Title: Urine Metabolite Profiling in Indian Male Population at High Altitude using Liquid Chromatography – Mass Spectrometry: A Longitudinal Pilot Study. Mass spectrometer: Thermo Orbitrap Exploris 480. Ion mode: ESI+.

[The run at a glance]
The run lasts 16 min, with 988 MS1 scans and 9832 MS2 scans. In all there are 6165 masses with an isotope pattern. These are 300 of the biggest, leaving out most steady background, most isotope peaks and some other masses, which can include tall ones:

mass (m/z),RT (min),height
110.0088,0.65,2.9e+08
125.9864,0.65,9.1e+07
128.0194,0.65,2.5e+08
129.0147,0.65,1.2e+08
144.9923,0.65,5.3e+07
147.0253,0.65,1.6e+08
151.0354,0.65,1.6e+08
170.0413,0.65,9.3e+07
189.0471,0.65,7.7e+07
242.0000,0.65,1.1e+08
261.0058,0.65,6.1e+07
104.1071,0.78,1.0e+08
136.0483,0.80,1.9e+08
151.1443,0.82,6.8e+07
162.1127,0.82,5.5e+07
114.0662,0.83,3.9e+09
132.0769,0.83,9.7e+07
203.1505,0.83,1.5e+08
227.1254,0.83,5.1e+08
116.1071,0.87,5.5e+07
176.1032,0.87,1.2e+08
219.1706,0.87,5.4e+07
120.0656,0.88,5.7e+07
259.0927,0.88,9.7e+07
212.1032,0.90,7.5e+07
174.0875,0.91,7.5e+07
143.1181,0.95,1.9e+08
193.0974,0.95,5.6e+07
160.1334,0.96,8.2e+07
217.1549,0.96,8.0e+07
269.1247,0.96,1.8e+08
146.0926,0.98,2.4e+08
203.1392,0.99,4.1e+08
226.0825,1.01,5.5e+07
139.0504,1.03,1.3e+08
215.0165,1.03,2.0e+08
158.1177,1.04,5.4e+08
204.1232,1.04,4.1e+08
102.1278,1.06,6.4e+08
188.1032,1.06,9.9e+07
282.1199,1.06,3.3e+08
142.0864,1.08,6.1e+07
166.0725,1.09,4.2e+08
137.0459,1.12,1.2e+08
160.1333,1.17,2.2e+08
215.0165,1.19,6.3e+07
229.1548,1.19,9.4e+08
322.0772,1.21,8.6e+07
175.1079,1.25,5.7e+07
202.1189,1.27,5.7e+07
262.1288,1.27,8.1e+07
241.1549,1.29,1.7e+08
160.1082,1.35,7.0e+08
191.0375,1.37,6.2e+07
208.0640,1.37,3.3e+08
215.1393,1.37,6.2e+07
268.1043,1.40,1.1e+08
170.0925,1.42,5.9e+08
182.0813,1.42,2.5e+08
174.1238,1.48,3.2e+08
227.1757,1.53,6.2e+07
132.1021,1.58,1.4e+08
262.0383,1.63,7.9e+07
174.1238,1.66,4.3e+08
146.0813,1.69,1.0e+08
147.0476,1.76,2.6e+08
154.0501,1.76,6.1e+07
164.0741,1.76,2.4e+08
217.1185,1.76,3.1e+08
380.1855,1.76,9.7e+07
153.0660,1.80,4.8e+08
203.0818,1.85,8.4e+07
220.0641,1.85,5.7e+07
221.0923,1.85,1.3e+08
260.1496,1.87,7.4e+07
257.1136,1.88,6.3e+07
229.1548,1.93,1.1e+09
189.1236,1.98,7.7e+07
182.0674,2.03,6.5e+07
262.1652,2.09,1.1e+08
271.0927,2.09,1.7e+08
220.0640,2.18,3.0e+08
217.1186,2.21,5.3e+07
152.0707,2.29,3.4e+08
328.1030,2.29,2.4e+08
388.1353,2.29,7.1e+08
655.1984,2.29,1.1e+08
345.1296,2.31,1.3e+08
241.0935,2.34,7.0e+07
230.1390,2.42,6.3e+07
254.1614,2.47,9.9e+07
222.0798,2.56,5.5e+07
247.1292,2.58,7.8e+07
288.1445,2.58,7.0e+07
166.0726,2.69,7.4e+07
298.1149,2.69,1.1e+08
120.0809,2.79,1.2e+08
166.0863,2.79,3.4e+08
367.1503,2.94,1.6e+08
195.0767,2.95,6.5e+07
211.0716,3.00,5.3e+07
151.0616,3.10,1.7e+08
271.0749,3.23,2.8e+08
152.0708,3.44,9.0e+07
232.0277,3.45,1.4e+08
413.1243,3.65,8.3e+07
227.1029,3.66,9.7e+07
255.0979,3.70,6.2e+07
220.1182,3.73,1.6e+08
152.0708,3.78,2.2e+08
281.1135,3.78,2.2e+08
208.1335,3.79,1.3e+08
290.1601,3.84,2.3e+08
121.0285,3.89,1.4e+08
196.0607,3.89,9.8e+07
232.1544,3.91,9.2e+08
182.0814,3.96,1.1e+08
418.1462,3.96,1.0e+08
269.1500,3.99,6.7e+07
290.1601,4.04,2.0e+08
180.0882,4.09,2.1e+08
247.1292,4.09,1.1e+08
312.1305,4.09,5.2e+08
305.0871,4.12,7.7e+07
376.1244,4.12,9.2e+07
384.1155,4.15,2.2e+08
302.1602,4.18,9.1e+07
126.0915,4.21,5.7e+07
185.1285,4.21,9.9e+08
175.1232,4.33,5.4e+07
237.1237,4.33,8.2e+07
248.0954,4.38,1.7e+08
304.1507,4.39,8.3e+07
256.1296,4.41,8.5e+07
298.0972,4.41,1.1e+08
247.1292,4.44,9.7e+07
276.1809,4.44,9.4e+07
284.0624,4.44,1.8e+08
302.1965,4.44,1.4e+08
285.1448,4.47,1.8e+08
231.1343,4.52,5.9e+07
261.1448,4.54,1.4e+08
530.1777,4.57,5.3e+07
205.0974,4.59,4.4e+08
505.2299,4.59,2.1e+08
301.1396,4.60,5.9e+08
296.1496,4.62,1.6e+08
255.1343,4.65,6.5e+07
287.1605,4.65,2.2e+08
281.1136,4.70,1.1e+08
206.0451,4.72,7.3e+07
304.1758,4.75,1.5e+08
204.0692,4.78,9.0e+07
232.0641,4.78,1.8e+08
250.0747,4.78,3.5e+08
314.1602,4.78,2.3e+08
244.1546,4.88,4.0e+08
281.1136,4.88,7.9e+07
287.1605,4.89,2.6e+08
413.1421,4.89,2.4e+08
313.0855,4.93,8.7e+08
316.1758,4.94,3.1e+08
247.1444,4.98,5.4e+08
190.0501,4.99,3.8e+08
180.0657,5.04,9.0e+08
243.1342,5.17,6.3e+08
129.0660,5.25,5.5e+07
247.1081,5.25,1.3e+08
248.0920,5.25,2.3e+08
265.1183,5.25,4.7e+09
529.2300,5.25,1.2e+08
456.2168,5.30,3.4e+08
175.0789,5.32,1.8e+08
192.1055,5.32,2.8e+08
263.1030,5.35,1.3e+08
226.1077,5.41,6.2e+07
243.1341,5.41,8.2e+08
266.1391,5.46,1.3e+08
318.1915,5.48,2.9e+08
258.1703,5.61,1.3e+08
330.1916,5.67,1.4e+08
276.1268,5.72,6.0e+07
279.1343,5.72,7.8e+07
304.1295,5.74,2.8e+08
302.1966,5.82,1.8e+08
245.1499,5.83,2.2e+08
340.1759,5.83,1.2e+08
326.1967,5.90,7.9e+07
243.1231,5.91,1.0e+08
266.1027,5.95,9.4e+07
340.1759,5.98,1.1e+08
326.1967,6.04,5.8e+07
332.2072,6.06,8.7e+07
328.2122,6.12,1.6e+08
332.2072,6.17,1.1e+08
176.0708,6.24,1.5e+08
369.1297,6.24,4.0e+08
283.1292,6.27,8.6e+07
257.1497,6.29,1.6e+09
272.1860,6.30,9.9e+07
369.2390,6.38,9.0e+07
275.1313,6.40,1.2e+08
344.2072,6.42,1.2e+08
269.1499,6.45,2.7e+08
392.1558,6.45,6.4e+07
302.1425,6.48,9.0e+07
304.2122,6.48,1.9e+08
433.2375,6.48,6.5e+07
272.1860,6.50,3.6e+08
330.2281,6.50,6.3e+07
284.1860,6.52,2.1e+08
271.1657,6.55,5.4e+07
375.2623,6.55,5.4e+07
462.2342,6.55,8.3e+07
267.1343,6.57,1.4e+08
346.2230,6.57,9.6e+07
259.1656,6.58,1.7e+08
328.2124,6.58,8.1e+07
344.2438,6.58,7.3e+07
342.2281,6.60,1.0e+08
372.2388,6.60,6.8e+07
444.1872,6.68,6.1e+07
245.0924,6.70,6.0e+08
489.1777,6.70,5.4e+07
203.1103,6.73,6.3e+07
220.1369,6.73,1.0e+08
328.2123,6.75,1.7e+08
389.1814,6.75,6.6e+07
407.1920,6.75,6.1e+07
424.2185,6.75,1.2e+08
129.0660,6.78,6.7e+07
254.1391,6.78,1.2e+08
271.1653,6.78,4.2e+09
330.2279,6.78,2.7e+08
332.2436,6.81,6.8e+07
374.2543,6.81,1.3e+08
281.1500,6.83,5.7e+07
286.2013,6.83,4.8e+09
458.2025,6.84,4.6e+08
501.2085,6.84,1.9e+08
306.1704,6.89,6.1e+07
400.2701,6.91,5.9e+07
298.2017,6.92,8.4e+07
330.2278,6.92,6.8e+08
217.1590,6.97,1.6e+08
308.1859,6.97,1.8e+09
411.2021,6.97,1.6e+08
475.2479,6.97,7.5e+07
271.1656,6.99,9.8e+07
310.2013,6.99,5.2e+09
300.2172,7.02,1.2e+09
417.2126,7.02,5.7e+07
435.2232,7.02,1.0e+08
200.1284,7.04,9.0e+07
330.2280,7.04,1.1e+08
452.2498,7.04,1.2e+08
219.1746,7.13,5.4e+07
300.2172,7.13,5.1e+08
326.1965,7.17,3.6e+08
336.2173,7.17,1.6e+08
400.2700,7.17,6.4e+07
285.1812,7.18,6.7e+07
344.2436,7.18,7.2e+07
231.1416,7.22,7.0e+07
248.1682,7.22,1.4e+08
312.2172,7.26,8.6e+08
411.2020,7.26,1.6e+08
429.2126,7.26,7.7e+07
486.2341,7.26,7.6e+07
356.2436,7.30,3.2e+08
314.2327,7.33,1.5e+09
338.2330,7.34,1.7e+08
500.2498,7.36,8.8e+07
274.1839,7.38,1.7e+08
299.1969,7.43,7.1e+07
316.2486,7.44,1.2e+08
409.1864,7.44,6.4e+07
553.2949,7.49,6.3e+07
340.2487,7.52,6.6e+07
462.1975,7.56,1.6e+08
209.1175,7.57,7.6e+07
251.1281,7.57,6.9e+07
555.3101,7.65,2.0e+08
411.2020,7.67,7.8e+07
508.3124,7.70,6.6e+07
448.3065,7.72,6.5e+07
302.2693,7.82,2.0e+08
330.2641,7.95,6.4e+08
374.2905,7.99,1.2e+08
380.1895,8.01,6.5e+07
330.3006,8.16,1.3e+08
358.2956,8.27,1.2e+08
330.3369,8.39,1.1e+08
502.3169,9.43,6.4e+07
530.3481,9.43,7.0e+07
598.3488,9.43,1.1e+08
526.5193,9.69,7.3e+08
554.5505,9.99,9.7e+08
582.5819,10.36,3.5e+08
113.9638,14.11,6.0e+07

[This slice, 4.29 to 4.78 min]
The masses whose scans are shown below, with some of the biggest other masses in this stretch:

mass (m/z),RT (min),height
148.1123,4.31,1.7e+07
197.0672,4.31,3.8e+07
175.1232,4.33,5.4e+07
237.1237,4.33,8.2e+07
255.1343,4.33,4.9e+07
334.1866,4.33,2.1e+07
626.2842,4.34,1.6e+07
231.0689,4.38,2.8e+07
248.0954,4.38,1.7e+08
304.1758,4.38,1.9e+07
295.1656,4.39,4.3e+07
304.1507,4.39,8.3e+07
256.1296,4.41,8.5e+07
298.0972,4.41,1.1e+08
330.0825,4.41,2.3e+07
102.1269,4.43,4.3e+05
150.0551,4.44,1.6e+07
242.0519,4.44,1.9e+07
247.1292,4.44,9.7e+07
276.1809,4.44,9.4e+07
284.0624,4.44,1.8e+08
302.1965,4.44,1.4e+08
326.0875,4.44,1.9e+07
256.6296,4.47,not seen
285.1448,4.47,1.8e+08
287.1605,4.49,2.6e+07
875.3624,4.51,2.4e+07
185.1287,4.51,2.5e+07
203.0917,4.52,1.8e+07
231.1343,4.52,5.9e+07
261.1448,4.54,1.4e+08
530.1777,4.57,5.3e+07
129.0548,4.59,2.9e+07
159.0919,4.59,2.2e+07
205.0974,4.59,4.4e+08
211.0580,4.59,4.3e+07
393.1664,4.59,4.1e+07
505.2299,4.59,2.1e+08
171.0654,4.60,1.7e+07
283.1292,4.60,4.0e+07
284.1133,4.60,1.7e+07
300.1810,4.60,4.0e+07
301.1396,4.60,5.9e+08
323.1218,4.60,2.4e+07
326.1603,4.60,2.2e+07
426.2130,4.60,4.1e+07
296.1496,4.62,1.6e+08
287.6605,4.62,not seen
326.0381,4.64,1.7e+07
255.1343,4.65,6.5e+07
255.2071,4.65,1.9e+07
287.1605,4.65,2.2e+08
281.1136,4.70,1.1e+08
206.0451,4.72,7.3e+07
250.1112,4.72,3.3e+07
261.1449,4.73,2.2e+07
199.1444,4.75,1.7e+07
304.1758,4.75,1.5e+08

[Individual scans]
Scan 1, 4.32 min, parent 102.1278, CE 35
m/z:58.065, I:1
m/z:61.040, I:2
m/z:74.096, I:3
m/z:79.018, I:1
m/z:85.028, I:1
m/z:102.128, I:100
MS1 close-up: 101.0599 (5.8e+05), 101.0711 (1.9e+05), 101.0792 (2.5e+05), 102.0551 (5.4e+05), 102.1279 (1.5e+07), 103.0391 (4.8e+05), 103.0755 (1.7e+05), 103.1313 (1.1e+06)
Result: Ion C6H16N+, likely [M+H]+ of C6H15N; structure open.

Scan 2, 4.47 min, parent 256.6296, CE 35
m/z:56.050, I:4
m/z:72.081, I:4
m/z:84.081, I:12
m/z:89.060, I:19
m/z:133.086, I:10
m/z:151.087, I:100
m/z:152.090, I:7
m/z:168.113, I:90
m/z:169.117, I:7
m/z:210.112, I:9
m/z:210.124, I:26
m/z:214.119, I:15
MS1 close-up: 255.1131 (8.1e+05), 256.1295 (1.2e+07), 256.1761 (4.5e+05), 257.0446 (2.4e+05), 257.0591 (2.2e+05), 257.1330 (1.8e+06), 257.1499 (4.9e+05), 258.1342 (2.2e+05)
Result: Unknown.

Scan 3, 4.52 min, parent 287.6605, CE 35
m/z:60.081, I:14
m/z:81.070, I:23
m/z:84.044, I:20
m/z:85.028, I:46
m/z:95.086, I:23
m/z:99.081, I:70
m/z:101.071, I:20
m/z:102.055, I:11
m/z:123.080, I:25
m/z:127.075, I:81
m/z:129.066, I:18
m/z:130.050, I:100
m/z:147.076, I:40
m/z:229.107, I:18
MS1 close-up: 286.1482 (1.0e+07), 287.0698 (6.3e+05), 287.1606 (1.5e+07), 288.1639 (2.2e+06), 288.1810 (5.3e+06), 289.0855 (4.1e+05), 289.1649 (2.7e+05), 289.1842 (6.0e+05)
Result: By mass alone: 85.028 C4H5O2+, 84.044 C4H6NO+, 81.070 C6H9+, 60.081 C3H10N+.

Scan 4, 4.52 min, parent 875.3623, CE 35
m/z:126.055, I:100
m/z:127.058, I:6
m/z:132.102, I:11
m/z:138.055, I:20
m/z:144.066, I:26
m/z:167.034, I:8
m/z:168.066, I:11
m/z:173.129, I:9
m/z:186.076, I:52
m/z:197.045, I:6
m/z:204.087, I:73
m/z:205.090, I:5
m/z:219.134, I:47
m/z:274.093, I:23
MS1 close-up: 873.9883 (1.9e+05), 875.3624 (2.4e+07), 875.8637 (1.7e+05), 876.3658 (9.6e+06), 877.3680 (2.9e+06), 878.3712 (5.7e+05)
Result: Tentative composition C34H59N4O22+. Estimated probability 0.68.

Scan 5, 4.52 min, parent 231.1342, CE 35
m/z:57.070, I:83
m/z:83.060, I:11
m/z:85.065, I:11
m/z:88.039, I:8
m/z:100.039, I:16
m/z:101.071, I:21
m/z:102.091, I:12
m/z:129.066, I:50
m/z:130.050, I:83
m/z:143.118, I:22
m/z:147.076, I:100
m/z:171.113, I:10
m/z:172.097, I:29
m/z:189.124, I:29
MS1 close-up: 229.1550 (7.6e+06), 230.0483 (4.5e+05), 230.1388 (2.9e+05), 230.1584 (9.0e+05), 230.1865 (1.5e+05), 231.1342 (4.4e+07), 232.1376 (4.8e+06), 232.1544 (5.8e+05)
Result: Tentatively valerylglutamine, CCCCC(=O)NC(CCC(N)=O)C(=O)O or a related isomer (C10H18N2O4, [M+H]+). Estimated probability 0.55. Likely class: Carboxylic acids and derivatives.

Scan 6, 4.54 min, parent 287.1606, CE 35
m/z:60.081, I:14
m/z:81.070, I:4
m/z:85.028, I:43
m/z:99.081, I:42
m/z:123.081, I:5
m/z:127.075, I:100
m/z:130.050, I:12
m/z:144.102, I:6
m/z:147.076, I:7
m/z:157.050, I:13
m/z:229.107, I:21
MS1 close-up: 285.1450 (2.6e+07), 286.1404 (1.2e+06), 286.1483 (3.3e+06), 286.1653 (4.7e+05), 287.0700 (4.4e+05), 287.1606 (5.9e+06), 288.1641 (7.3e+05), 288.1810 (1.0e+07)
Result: Fragment formulas: 127.075 C7H11O2+, 99.081 C6H11O+, 85.028 C4H5O2+. Composition C13H23N2O5+; not identified further. Estimated probability 0.94.

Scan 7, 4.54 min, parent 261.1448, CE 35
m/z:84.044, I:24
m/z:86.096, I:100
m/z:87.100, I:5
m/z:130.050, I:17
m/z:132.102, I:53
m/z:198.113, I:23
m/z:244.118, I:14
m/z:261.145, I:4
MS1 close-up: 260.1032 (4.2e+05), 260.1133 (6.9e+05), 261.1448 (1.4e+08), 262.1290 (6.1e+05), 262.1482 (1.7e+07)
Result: Diagnostic: 86.096 leucine/isoleucine immonium. Putatively gamma-Glutamylleucine (C11H20N2O5, [M+H]+): CC(C)CC(N=C(O)CCC(N)C(=O)O)C(=O)O No standard was run, so an isomer is possible.

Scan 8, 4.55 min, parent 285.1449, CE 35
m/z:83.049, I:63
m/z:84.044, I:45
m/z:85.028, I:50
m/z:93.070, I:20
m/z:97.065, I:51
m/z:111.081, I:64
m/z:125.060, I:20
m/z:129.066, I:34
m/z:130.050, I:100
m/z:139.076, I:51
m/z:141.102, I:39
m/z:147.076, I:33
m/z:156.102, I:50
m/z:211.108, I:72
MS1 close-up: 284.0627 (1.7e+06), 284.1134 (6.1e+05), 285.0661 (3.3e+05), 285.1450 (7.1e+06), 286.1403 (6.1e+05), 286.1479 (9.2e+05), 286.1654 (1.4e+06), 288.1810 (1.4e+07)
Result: Fragments: 211.108 C10H15N2O3+, 130.050 C5H8NO3+, 111.081 C7H11O+. Ion C13H21N2O5+, likely [M+H]+ of C13H20N2O5; structure open. Estimated probability 0.78. Likely class: Carboxylic acids and derivatives.

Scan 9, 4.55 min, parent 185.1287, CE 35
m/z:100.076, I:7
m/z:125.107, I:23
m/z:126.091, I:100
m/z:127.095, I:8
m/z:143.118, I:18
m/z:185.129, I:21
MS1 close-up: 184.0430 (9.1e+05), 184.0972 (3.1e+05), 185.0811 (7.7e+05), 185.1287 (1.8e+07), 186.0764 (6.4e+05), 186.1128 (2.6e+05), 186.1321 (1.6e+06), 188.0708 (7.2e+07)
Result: Composition C9H17N2O2+; not identified further. Estimated probability 1.00.

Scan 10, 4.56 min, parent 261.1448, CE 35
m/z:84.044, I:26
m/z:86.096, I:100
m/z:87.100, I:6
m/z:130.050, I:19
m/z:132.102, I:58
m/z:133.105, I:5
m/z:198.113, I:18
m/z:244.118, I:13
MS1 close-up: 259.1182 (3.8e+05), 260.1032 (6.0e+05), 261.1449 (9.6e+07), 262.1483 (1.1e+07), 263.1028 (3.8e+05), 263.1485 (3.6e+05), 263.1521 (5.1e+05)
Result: Fragments: 132.102 C6H14NO2+, 86.096 C5H12N+, 84.044 C4H6NO+. [M+H]+, C11H20N2O5, CC(C)CC(N=C(O)CCC(N)C(=O)O)C(=O)O, gamma-Glutamylleucine [level 2] Stereochemistry is not determined.

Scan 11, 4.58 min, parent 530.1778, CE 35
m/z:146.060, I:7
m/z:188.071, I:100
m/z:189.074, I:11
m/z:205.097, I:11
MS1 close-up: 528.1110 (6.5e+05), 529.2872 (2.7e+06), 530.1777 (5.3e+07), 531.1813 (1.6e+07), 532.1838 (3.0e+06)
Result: Tentative formulas, best first: C25H28N3O10+, score 0.65. If right, neutral C25H27N3O10, [M+H]+. If C25H28N3O10+: assigned ions: 205.097 C11H13N2O2+, 188.071 C11H10NO2+.

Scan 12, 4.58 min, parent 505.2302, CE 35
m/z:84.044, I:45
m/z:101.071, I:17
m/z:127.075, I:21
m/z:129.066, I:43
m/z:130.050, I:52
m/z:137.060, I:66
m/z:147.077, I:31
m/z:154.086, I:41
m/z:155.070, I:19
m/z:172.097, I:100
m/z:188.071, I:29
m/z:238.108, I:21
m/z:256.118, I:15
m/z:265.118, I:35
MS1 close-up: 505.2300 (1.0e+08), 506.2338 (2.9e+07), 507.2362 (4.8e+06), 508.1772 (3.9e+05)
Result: Ion C24H33N4O8+, likely [M+H]+ of C24H32N4O8; structure open. Estimated probability 0.81.

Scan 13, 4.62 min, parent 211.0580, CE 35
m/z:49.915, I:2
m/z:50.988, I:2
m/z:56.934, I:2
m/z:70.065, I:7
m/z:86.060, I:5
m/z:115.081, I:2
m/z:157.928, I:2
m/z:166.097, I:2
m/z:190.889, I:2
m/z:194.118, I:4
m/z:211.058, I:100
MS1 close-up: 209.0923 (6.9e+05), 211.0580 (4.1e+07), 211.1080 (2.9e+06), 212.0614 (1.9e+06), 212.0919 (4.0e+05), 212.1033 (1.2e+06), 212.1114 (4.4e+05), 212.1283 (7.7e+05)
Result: Not annotated.

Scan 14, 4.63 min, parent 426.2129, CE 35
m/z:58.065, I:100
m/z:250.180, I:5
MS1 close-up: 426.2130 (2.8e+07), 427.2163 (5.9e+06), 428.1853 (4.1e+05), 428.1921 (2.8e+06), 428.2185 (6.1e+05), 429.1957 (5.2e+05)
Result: Tentatively O-Desmethyltramadol glucuronide, CN(C)CC1CCCCC1(O)c1cccc(OC2OC(C(=O)O)C(O)C(O)C2O)c1 or a related isomer (C21H31NO8, [M+H]+). Estimated probability 0.51. Likely class: Organooxygen compounds.

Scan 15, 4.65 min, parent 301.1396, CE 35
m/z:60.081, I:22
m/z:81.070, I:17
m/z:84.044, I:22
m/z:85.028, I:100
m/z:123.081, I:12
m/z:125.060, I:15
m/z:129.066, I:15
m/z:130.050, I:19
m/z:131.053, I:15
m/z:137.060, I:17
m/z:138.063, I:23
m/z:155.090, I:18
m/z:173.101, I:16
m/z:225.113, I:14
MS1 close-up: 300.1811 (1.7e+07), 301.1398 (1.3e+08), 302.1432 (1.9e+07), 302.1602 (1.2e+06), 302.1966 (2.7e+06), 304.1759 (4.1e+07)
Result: Ion C13H21N2O6+, likely [M+H]+ of C13H20N2O6; structure open. Estimated probability 0.90.

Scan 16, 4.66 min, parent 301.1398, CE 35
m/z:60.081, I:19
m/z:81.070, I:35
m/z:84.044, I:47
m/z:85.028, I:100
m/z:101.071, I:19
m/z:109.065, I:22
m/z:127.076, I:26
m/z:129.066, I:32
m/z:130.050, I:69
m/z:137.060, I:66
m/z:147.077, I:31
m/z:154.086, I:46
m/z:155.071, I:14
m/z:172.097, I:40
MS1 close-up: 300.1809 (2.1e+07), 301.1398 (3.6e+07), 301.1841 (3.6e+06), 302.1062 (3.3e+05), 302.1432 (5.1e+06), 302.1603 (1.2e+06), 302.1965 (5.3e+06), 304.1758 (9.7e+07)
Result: Fragments: 172.097 C8H14NO3+, 154.086 C8H12NO2+, 137.060 C8H9O2+, 130.050 C5H8NO3+, 85.028 C4H5O2+, 84.044 C4H6NO+. Ion C13H21N2O6+, likely [M+H]+ of C13H20N2O6; structure open. Estimated probability 0.94.

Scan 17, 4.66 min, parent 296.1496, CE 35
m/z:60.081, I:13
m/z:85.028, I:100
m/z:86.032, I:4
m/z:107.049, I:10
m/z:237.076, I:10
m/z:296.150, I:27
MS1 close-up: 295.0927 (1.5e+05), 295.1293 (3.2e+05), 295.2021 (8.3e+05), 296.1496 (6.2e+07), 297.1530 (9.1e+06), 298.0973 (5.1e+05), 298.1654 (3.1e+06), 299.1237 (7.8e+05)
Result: Composition C15H22NO5+; not identified further. Estimated probability 1.00.

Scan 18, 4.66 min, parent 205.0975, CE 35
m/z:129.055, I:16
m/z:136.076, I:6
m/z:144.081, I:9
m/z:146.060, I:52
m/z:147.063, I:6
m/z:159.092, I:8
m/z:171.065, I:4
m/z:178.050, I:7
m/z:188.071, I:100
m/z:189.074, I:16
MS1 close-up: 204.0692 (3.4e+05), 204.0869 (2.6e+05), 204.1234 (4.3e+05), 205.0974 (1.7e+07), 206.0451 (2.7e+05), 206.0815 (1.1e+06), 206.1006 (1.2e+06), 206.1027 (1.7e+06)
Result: Fragments: 188.071 C11H10NO2+, 159.092 C10H11N2+, 146.060 C9H8NO+, 144.081 C10H10N+. [M+H]+, C11H12N2O2, NC(Cc1c[nH]c2ccccc12)C(=O)O, Tryptophan [level 2] The spectrum does not separate it from O=C(O)CNCc1c[nH]c2ccccc12.

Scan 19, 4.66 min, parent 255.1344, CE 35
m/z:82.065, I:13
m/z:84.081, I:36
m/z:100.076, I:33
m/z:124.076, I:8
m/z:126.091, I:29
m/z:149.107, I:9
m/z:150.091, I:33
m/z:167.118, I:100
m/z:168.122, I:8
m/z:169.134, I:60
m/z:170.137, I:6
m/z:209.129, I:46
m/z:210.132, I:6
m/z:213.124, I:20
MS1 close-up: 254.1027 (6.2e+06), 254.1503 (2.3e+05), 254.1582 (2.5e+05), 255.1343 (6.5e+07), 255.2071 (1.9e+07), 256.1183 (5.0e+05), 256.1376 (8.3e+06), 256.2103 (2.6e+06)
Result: Ion C12H19N2O4+, likely [M+H]+ of C12H18N2O4; structure open. Estimated probability 0.87.
Candidates for C12H18N2O4 [M+H]+, with the chance of each:
  2-acetamido-6-(5-oxo-2H-pyrrol-1-yl)hexanoic acid, CC(=O)NC(CCCCN1CC=CC1=O)C(=O)O: 0.31
  CC#CC(=O)NCCCCC(NC(C)=O)C(=O)O (in silico): 0.03
  none of these: 0.66

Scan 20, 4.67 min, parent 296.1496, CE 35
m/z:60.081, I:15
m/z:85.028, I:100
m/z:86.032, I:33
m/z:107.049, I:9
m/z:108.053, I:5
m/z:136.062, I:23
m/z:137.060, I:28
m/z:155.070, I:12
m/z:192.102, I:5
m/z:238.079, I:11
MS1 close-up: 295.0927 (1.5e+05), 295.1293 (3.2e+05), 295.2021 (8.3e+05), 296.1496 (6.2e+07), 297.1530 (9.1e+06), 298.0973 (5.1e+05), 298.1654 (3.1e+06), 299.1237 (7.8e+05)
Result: Assigned ions: 137.060 C8H9O2+, 85.028 C4H5O2+. Composition C15H22NO5+; not identified further. Estimated probability 0.94.
Candidates for C15H21NO5 [M]+, with the chance of each:
  4-hydroxyphenylacetoylcarnitine, C[N+](C)(C)CC(CC(=O)[O-])OC(=O)Cc1ccc(O)cc1: 0.10
  none of these: 0.90

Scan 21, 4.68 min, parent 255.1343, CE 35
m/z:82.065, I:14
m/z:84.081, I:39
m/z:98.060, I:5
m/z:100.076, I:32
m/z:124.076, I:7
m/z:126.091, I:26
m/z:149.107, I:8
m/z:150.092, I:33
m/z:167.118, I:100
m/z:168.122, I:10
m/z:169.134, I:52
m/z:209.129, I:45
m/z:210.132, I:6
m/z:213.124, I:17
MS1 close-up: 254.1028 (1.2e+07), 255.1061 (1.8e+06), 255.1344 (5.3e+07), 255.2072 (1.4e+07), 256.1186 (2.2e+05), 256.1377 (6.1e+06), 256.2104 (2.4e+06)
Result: Ion C12H19N2O4+, likely [M+H]+ of C12H18N2O4; structure open. Estimated probability 0.87.
Candidates for C12H18N2O4 [M+H]+, with the chance of each:
  2-acetamido-6-(5-oxo-2H-pyrrol-1-yl)hexanoic acid, CC(=O)NC(CCCCN1CC=CC1=O)C(=O)O: 0.31
  CC#CC(=O)NCCCCC(NC(C)=O)C(=O)O (in silico): 0.03
  none of these: 0.66

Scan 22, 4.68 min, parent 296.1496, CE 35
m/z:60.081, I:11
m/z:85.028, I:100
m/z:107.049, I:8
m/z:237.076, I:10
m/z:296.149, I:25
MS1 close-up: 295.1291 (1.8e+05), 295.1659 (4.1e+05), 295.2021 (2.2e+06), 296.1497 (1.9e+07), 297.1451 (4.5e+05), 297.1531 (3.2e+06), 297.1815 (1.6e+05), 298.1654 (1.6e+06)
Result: Composition C15H22NO5+; not identified further. Estimated probability 1.00. Likely class: Fatty Acyls.

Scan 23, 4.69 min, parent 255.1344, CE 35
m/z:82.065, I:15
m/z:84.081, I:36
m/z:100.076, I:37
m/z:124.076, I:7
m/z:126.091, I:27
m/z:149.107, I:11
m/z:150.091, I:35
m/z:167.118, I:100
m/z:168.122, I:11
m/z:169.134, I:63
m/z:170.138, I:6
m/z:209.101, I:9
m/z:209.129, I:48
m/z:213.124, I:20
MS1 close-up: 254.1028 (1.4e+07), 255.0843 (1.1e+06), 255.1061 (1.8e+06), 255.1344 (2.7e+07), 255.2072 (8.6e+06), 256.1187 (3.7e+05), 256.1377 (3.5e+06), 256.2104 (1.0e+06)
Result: Ion C12H19N2O4+, likely [M+H]+ of C12H18N2O4; structure open. Estimated probability 0.87.
Candidates for C12H18N2O4 [M+H]+, with the chance of each:
  2-acetamido-6-(5-oxo-2H-pyrrol-1-yl)hexanoic acid, CC(=O)NC(CCCCN1CC=CC1=O)C(=O)O: 0.31
  CC#CC(=O)NCCCCC(NC(C)=O)C(=O)O (in silico): 0.03
  none of these: 0.66

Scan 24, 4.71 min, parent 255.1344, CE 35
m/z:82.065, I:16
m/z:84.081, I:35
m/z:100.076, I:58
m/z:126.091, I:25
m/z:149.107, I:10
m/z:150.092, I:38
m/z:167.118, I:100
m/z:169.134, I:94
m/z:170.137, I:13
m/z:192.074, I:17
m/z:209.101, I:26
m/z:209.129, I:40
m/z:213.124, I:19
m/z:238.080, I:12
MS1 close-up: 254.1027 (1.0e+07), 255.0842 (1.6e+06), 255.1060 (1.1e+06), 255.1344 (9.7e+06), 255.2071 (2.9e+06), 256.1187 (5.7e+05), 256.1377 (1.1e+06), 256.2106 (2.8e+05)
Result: Ion C12H19N2O4+, likely [M+H]+ of C12H18N2O4; structure open. Estimated probability 0.84.
Candidates for C12H18N2O4 [M+H]+, with the chance of each:
  2-acetamido-6-(5-oxo-2H-pyrrol-1-yl)hexanoic acid, CC(=O)NC(CCCCN1CC=CC1=O)C(=O)O: 0.31
  CC#CC(=O)NCCCCC(NC(C)=O)C(=O)O (in silico): 0.03
  none of these: 0.66

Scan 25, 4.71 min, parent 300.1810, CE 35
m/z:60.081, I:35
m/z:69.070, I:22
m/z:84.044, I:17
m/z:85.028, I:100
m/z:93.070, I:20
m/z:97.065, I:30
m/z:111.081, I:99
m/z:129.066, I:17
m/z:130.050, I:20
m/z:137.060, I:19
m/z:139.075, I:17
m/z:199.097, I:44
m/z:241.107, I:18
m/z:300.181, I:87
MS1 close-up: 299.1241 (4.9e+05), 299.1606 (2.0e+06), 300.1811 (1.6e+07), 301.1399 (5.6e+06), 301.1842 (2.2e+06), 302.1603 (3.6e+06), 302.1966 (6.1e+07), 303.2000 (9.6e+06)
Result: Fragments are those of a acylcarnitine. Mass fits CAR 8:2;O, C15H25NO5, as [M+H]+.

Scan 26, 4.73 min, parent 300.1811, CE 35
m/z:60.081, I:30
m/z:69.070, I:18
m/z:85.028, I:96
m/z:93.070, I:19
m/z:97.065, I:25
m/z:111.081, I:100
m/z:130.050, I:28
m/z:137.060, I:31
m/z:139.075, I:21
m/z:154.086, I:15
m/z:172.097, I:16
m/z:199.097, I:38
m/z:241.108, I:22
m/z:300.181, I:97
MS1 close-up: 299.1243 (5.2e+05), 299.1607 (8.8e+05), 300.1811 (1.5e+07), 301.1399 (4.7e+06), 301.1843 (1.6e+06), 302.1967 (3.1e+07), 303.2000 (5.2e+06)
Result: CAR 8:2;O, C15H25NO5, [M+H]+; acylcarnitine by its class-specific fragments.

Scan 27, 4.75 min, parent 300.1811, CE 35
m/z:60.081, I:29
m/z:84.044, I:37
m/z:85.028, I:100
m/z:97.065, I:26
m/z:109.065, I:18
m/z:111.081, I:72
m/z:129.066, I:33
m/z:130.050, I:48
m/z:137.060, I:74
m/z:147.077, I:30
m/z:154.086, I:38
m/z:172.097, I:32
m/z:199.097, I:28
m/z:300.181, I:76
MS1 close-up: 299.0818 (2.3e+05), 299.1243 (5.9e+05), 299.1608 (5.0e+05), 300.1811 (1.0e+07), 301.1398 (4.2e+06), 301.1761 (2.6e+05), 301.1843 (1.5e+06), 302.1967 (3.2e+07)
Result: Peaks explained: 154.086 C8H12NO2+, 137.060 C8H9O2+, 130.050 C5H8NO3+, 111.081 C7H11O+, 85.028 C4H5O2+, 84.044 C4H6NO+. CAR 8:2;O, C15H25NO5, [M+H]+; acylcarnitine by its class-specific fragments. Only the carbons, unsaturation and extra oxygens of the chain are known.

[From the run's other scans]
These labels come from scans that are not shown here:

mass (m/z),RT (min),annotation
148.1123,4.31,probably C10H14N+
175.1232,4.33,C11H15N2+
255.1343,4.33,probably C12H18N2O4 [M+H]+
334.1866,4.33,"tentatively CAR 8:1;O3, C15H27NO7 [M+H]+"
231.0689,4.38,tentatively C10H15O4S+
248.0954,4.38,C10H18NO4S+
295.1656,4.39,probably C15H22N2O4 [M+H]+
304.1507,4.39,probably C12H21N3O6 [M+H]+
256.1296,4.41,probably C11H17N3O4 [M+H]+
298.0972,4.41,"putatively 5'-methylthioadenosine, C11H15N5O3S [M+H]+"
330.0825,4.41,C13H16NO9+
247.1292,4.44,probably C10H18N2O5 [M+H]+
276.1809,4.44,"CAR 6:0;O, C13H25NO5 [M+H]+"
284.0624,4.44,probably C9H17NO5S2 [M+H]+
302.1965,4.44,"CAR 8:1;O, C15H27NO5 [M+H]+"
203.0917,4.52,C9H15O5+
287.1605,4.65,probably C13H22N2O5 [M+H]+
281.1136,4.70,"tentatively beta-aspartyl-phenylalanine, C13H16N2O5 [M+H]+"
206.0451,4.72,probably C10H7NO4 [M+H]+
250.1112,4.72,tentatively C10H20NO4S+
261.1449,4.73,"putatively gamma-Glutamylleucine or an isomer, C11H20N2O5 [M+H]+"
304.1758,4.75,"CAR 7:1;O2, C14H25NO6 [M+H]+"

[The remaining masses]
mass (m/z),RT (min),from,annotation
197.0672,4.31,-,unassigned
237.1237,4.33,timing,probably [M+H-H2O]+ of the molecule that gives 255.1343 (C12H18N2O4)
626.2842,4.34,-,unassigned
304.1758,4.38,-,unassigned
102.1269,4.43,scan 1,probably C6H15N [M+H]+
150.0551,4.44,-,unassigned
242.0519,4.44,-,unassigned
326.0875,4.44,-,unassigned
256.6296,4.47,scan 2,unassigned
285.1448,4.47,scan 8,probably C13H20N2O5 [M+H]+
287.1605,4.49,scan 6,C13H23N2O5+
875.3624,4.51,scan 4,tentatively C34H59N4O22+
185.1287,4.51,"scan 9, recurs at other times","C9H17N2O2+ (perhaps background, or a peak's tail)"
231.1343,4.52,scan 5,"tentatively valerylglutamine or an isomer, C10H18N2O4 [M+H]+"
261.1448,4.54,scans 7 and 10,"putatively gamma-Glutamylleucine or an isomer, C11H20N2O5 [M+H]+"
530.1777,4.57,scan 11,unassigned
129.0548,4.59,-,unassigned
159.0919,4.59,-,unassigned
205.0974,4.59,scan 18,"putatively Tryptophan or an isomer, C11H12N2O2 [M+H]+"
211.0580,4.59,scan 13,unassigned
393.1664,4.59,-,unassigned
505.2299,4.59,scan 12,probably C24H32N4O8 [M+H]+
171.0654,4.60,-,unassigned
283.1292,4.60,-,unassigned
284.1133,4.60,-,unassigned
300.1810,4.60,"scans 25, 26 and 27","CAR 8:2;O, C15H25NO5 [M+H]+"
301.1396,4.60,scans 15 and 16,probably C13H20N2O6 [M+H]+
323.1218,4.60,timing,probably [M+Na]+ of the molecule that gives 301.1396 (C13H20N2O6)
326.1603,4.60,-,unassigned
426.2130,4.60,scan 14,"tentatively O-Desmethyltramadol glucuronide or an isomer, C21H31NO8 [M+H]+"
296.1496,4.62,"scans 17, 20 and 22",C15H22NO5+
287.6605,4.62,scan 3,unassigned
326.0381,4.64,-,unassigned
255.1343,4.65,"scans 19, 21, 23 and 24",probably C12H18N2O4 [M+H]+
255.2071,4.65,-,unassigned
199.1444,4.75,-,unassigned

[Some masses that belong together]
- At 4.33 min, 2 masses probably come from one molecule, C12H18N2O4: 255.1343 [M+H]+ and 237.1237 [M+H-H2O]+.
- At 4.60 min, 2 masses probably come from one molecule, C13H20N2O6: 301.1396 [M+H]+ and 323.1218 [M+Na]+.